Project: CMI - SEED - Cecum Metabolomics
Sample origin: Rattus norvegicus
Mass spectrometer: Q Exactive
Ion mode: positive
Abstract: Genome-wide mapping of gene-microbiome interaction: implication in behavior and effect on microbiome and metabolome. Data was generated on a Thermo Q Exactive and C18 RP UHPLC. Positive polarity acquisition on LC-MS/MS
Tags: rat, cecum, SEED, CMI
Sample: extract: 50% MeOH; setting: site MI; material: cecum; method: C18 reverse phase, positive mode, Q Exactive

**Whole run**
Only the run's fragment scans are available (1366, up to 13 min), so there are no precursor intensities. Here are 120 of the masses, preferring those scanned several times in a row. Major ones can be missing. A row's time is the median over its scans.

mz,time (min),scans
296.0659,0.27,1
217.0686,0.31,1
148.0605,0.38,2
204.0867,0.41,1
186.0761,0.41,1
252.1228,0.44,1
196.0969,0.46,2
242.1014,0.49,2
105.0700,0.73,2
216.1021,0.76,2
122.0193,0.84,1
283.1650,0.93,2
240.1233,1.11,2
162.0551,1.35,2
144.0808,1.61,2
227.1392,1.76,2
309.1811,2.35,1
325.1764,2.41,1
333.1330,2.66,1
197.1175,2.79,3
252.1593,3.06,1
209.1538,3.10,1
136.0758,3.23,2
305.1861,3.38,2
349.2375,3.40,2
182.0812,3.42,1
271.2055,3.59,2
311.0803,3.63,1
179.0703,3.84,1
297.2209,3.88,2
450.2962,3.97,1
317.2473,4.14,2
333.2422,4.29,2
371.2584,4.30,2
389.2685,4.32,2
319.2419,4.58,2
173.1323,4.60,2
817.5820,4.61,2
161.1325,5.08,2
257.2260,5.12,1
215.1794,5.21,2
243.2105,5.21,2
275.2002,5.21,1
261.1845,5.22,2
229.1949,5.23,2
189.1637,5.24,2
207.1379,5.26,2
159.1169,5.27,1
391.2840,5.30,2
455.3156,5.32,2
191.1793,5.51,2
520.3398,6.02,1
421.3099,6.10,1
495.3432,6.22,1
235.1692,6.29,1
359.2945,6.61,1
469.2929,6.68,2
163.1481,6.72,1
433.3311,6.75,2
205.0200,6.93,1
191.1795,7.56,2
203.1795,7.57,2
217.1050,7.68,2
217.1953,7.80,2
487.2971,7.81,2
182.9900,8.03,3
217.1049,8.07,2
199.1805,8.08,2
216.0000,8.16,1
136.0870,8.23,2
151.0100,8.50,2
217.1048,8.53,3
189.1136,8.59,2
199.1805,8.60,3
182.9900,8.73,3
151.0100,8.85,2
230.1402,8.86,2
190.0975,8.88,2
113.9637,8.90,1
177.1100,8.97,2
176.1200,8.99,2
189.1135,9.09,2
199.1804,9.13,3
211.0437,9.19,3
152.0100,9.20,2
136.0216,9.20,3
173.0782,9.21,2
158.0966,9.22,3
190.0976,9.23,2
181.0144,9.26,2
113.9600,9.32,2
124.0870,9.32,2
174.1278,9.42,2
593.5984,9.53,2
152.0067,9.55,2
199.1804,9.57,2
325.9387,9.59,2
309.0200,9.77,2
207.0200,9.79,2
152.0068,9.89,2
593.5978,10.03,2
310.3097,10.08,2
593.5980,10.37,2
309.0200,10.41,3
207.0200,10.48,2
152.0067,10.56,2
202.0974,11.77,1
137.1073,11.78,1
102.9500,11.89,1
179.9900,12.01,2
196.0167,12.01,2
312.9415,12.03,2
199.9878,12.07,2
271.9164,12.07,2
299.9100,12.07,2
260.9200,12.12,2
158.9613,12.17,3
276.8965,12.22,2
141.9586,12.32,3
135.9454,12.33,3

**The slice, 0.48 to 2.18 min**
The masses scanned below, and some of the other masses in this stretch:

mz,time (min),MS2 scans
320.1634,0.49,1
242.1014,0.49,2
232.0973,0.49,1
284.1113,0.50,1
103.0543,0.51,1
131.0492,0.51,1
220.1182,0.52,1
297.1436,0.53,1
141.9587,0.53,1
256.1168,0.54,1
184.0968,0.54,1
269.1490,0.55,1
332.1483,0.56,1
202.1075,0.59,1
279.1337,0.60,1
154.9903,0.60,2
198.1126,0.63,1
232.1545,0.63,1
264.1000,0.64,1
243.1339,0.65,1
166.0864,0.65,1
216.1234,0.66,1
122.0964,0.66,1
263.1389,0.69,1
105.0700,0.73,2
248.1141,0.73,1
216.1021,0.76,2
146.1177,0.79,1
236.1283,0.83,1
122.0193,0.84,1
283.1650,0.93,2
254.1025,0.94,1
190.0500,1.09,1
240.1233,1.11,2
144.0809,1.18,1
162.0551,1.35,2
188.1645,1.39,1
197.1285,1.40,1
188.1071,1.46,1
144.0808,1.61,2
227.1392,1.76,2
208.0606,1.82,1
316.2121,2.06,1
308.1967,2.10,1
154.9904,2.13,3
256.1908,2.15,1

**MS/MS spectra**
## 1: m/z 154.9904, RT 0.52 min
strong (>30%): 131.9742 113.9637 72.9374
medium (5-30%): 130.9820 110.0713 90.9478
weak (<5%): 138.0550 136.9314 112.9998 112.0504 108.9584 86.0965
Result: Likely inorganic or metal-containing ion.

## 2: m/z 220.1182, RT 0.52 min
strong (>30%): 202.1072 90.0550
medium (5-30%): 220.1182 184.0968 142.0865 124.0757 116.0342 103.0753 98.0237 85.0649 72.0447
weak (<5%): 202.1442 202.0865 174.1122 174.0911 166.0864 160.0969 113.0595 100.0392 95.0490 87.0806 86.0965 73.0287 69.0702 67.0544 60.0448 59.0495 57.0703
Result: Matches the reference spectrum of pantothenic acid. Formula C9H17NO5, ion [M+H]+, structure CC(C)(CO)C(O)C(=O)NCCC(=O)O. Isomers are not excluded. Belongs to Organic oxygen compounds / Organooxygen compounds.
Annotated peaks: 57.0703: C4H9+ | 59.0495: C3H7O+ | 67.0544: C5H7+ | 69.0702: C5H9+ | 72.0447: C3H6NO+ | 73.0287: C3H5O2+ | 85.0649: C5H9O+ | 86.0965: C5H12N+ | 87.0806: C5H11O+ | 90.0550: C3H8NO2+ | 95.0490: C6H7O+ | 98.0237: C4H4NO2+ | 100.0392: C4H6NO2+ | 103.0753: C5H11O2+ (*C(O)C(C)(C)CO) | 113.0595: C6H9O2+ | 116.0342: C4H6NO3+ (*C(=O)NCCC(=O)O) | 124.0757: C7H10NO+ | 142.0865: C7H12NO2+ | 160.0969: C7H14NO3+ (*CNC(=O)C(O)C(C)(C)CO) | 166.0864: C9H12NO2+ | 174.1122: C8H16NO3+ | 184.0968: C9H14NO3+ | 202.1072: C9H16NO4+ | 220.1182: precursor

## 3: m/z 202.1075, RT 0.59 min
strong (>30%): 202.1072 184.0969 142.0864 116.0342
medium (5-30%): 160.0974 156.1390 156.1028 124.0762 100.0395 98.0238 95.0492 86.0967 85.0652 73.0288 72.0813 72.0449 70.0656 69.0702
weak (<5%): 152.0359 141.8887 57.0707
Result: Elutes with scan 2, and together they fit one molecule, C9H17NO5, as [M+H]+ there and [M+H-H2O]+ here. The ion is then C9H16NO4+.
Annotated peaks: 57.0707: C4H9+ | 69.0702: C5H9+ | 70.0656: C4H8N+ | 72.0449: C3H6NO+ | 72.0813: C4H10N+ | 73.0288: C3H5O2+ | 85.0652: C5H9O+ | 86.0967: C5H12N+ | 95.0492: C6H7O+ | 98.0238: C4H4NO2+ | 100.0395: C4H6NO2+ | 116.0342: C4H6NO3+ | 124.0762: C7H10NO+ | 142.0864: C7H12NO2+ | 156.1028: C8H14NO2+ | 160.0974: C7H14NO3+ | 184.0969: C9H14NO3+ | 202.1072: precursor

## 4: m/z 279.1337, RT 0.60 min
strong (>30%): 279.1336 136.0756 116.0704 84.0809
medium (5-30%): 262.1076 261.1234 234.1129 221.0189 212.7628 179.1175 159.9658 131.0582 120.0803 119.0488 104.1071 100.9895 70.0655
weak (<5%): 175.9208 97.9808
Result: Level 3: C14H18N2O4 | [M+H]+ | tyrosyl-proline or isomer | NC(Cc1ccc(O)cc1)C(=O)N1CCCC1C(=O)O. Compound class: Carboxylic acids and derivatives.
Annotated peaks: 70.0655: C4H8N+ | 84.0809: C5H10N+ | 116.0704: C5H10NO2+ | 119.0488: C8H7O+ | 120.0803: C8H10N+ | 136.0756: C8H10NO+ | 234.1129: C13H16NO3+ | 262.1076: C14H16NO4+ | 279.1336: precursor

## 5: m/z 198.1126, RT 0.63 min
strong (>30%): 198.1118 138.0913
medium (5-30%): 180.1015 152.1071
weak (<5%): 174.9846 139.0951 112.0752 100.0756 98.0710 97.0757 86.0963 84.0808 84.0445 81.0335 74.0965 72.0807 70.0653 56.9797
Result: Ion formula C10H16NO3+; adduct and structure open.
Annotated peaks: 72.0807: C4H10N+ | 74.0965: C4H12N+ | 81.0335: C5H5O+ | 84.0445: C4H6NO+ | 84.0808: C5H10N+ | 86.0963: C5H12N+ | 100.0756: C5H10NO+ | 112.0752: C6H10NO+ | 138.0913: C8H12NO+ | 152.1071: C9H14NO+ | 180.1015: C10H14NO2+ | 198.1118: precursor

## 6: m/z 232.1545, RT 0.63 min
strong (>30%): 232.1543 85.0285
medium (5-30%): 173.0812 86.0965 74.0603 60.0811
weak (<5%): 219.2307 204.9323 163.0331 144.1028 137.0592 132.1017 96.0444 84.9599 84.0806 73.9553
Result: Level 3: CAR 4:0 | C11H21NO4 | [M+H]+. The spectrum gives chain length, not branching or attachment site.
Annotated peaks: 60.0811: C3H10N+ | 74.0603: C3H8NO+ | 85.0285: C4H5O2+ | 86.0965: C5H12N+ | 137.0592: C8H9O2+ | 173.0812: C8H13O4+ | 232.1543: precursor

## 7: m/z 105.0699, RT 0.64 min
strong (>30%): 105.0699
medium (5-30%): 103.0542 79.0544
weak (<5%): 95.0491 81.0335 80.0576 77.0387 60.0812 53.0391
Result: Ion formula C8H9+; adduct and structure open.
Annotated peaks: 53.0391: C4H5+ | 79.0544: C6H7+ | 105.0699: precursor

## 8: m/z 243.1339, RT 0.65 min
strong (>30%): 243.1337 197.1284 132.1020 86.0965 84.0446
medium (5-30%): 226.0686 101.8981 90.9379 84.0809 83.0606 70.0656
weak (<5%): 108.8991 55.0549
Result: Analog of Pyroglutamylvaline (CC(C)C(NC(=O)C1CCC(=O)N1)C(=O)O); mass difference +14.0157, +CH2. (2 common, 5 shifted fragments) Likely C11H18N2O4, observed as [M+H]+. Most simply one more CH2 (methylated form or homolog), position undetermined. The formula is firmer than the structure.
Annotated peaks: 55.0549: C4H7+ | 70.0656: C4H8N+ | 84.0446: C4H6NO+ | 84.0809: C5H10N+ | 86.0965: C5H12N+ | 132.1020: C6H14NO2+ | 197.1284: C10H17N2O2+ | 243.1337: precursor

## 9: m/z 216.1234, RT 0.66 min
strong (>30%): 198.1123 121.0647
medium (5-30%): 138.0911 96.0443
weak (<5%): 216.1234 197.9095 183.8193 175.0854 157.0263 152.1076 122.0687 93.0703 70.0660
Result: Likely formula C10H17NO4 ([M+H]+, ion C10H18NO4+).
Annotated peaks: 93.0703: C7H9+ | 96.0443: C5H6NO+ | 121.0647: C8H9O+ | 138.0911: C8H12NO+ | 198.1123: C10H16NO3+ | 216.1234: precursor

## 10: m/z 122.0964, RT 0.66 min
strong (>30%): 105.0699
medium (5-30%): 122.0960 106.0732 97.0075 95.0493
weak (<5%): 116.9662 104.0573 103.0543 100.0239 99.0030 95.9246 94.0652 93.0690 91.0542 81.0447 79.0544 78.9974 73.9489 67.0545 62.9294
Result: Ion formula C8H12N+; adduct and structure open. Likely class: Benzene and substituted derivatives.
Annotated peaks: 105.0699: C8H9+ | 122.0960: precursor

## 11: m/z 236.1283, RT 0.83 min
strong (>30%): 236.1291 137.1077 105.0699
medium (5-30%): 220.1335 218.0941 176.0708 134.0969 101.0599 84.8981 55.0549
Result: Ion formula C13H18NO3+; adduct and structure open.
Annotated peaks: 55.0549: C4H7+ | 101.0599: C5H9O2+ | 105.0699: C8H9+ | 134.0969: C9H12N+ | 176.0708: C10H10NO2+ | 218.0941: C13H14O3+• | 236.1291: precursor

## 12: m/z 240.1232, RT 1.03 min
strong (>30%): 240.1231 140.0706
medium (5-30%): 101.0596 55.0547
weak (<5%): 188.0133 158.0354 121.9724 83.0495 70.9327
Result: Ion formula C12H18NO4+; adduct and structure open.
Ranked candidates for C12H17NO4 [M+H]+: CCc1c(O)c(=O)ccn1CCCCC(=O)O (in silico) 17% | something else 83%
Annotated peaks: 55.0547: C4H7+ | 83.0495: C5H7O+ | 101.0596: C5H9O2+ | 140.0706: C7H10NO2+ | 240.1231: precursor

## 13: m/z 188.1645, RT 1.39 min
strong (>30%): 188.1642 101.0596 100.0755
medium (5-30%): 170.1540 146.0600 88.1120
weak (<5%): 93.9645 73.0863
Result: Likely formula C10H21NO2 ([M+H]+, ion C10H22NO2+).
Annotated peaks: 88.1120: C5H14N+ | 100.0755: C5H10NO+ | 101.0596: C5H9O2+ | 170.1540: C10H20NO+ | 188.1642: precursor

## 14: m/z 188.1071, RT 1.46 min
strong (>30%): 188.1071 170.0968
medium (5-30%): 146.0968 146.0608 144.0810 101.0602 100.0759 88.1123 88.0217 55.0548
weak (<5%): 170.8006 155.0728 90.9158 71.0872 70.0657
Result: Ion formula C12H14NO+; adduct and structure open.
Annotated peaks: 55.0548: C4H7+ | 70.0657: C4H8N+ | 100.0759: C5H10NO+ | 144.0810: C10H10N+ | 146.0608: C9H8NO+ | 146.0968: C10H12N+ | 155.0728: C11H9N+• | 170.0968: C12H12N+ | 188.1071: precursor

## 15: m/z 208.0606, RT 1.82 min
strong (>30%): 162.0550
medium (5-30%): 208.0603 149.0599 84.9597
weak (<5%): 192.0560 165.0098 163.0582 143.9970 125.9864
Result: Likely formula C10H9NO4 ([M+H]+, ion C10H10NO4+).
Annotated peaks: 149.0599: C9H9O2+ | 162.0550: C9H8NO2+ | 208.0603: precursor

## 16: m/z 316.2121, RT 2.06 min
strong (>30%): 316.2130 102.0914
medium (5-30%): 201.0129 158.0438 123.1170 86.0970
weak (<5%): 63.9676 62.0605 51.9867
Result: Likely formula C16H29NO5 ([M+H]+, ion C16H30NO5+).
Annotated peaks: 86.0970: C5H12N+ | 102.0914: C5H12NO+ | 123.1170: C9H15+ | 316.2130: precursor

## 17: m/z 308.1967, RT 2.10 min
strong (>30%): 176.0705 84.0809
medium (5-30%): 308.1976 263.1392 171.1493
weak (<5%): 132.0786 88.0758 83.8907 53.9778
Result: Ion formula C16H26N3O3+; adduct and structure open.
Annotated peaks: 84.0809: C5H10N+ | 171.1493: C9H19N2O+ | 176.0705: C10H10NO2+ | 263.1392: C14H19N2O3+ | 308.1976: precursor

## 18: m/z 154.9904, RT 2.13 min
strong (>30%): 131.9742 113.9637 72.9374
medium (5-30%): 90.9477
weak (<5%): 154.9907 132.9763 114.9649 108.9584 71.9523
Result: Likely inorganic or metal-containing ion.

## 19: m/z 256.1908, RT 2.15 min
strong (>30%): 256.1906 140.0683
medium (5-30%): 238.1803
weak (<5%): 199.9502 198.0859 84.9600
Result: Ion formula probably C14H26NO3+.

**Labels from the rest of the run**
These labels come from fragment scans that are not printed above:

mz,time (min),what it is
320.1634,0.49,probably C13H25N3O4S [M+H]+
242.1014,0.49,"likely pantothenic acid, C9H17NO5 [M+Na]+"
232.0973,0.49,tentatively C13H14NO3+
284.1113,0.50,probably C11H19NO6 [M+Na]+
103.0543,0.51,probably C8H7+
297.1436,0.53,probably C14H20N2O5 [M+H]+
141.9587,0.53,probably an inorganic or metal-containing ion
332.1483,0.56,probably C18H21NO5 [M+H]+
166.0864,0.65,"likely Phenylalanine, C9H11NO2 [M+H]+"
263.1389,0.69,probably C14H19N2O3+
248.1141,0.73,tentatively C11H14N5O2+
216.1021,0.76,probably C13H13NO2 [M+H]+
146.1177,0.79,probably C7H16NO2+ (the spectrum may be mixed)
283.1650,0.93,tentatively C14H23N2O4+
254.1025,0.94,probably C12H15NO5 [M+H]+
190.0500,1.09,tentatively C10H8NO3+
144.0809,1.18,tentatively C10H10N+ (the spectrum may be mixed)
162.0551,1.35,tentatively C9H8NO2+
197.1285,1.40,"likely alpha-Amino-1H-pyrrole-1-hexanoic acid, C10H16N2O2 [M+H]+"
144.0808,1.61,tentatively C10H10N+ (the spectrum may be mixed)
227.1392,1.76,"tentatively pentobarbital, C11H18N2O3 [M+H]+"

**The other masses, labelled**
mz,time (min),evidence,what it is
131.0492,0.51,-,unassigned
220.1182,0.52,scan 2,"putatively pantothenic acid, C9H17NO5 [M+H]+"
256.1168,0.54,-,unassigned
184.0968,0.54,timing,probably [M+H-2H2O]+ of the molecule that gives 220.1182 (putatively pantothenic acid)
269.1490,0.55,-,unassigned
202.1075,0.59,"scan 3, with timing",probably [M+H-H2O]+ of the molecule that gives 220.1182 (putatively pantothenic acid)
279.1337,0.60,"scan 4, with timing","tentatively tyrosyl-proline or an isomer, C14H18N2O4 [M+H]+, though it may just be [M+H-H2O]+ of the molecule that gives 297.1436 (C14H20N2O5)"
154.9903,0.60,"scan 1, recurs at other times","probably an inorganic or metal-containing ion (perhaps background, or a peak's tail)"
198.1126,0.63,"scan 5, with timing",probably [M+H-H2O]+ of the molecule that gives 216.1234 (C10H17NO4)
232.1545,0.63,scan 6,"CAR 4:0, C11H21NO4 [M+H]+"
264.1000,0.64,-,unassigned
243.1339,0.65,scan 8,probably C11H18N2O4 [M+H]+
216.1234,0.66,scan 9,probably C10H17NO4 [M+H]+
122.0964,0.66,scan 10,C8H12N+
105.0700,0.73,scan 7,C8H9+
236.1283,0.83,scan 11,C13H18NO3+
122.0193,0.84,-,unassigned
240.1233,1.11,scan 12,C12H18NO4+
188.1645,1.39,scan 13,probably C10H21NO2 [M+H]+
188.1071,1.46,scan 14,C12H14NO+
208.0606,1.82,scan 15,probably C10H9NO4 [M+H]+
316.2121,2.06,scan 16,probably C16H29NO5 [M+H]+
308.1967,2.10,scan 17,C16H26N3O3+
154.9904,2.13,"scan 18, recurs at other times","probably an inorganic or metal-containing ion (perhaps background, or a peak's tail)"
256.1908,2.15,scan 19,tentatively C14H26NO3+

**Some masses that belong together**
- At 0.52 min, 3 masses probably come from one molecule, putatively pantothenic acid (C9H17NO5): 220.1182 [M+H]+, 202.1075 [M+H-H2O]+ and 184.0968 [M+H-2H2O]+.
- At 0.66 min, 2 masses probably come from one molecule, C10H17NO4: 216.1234 [M+H]+ and 198.1126 [M+H-H2O]+.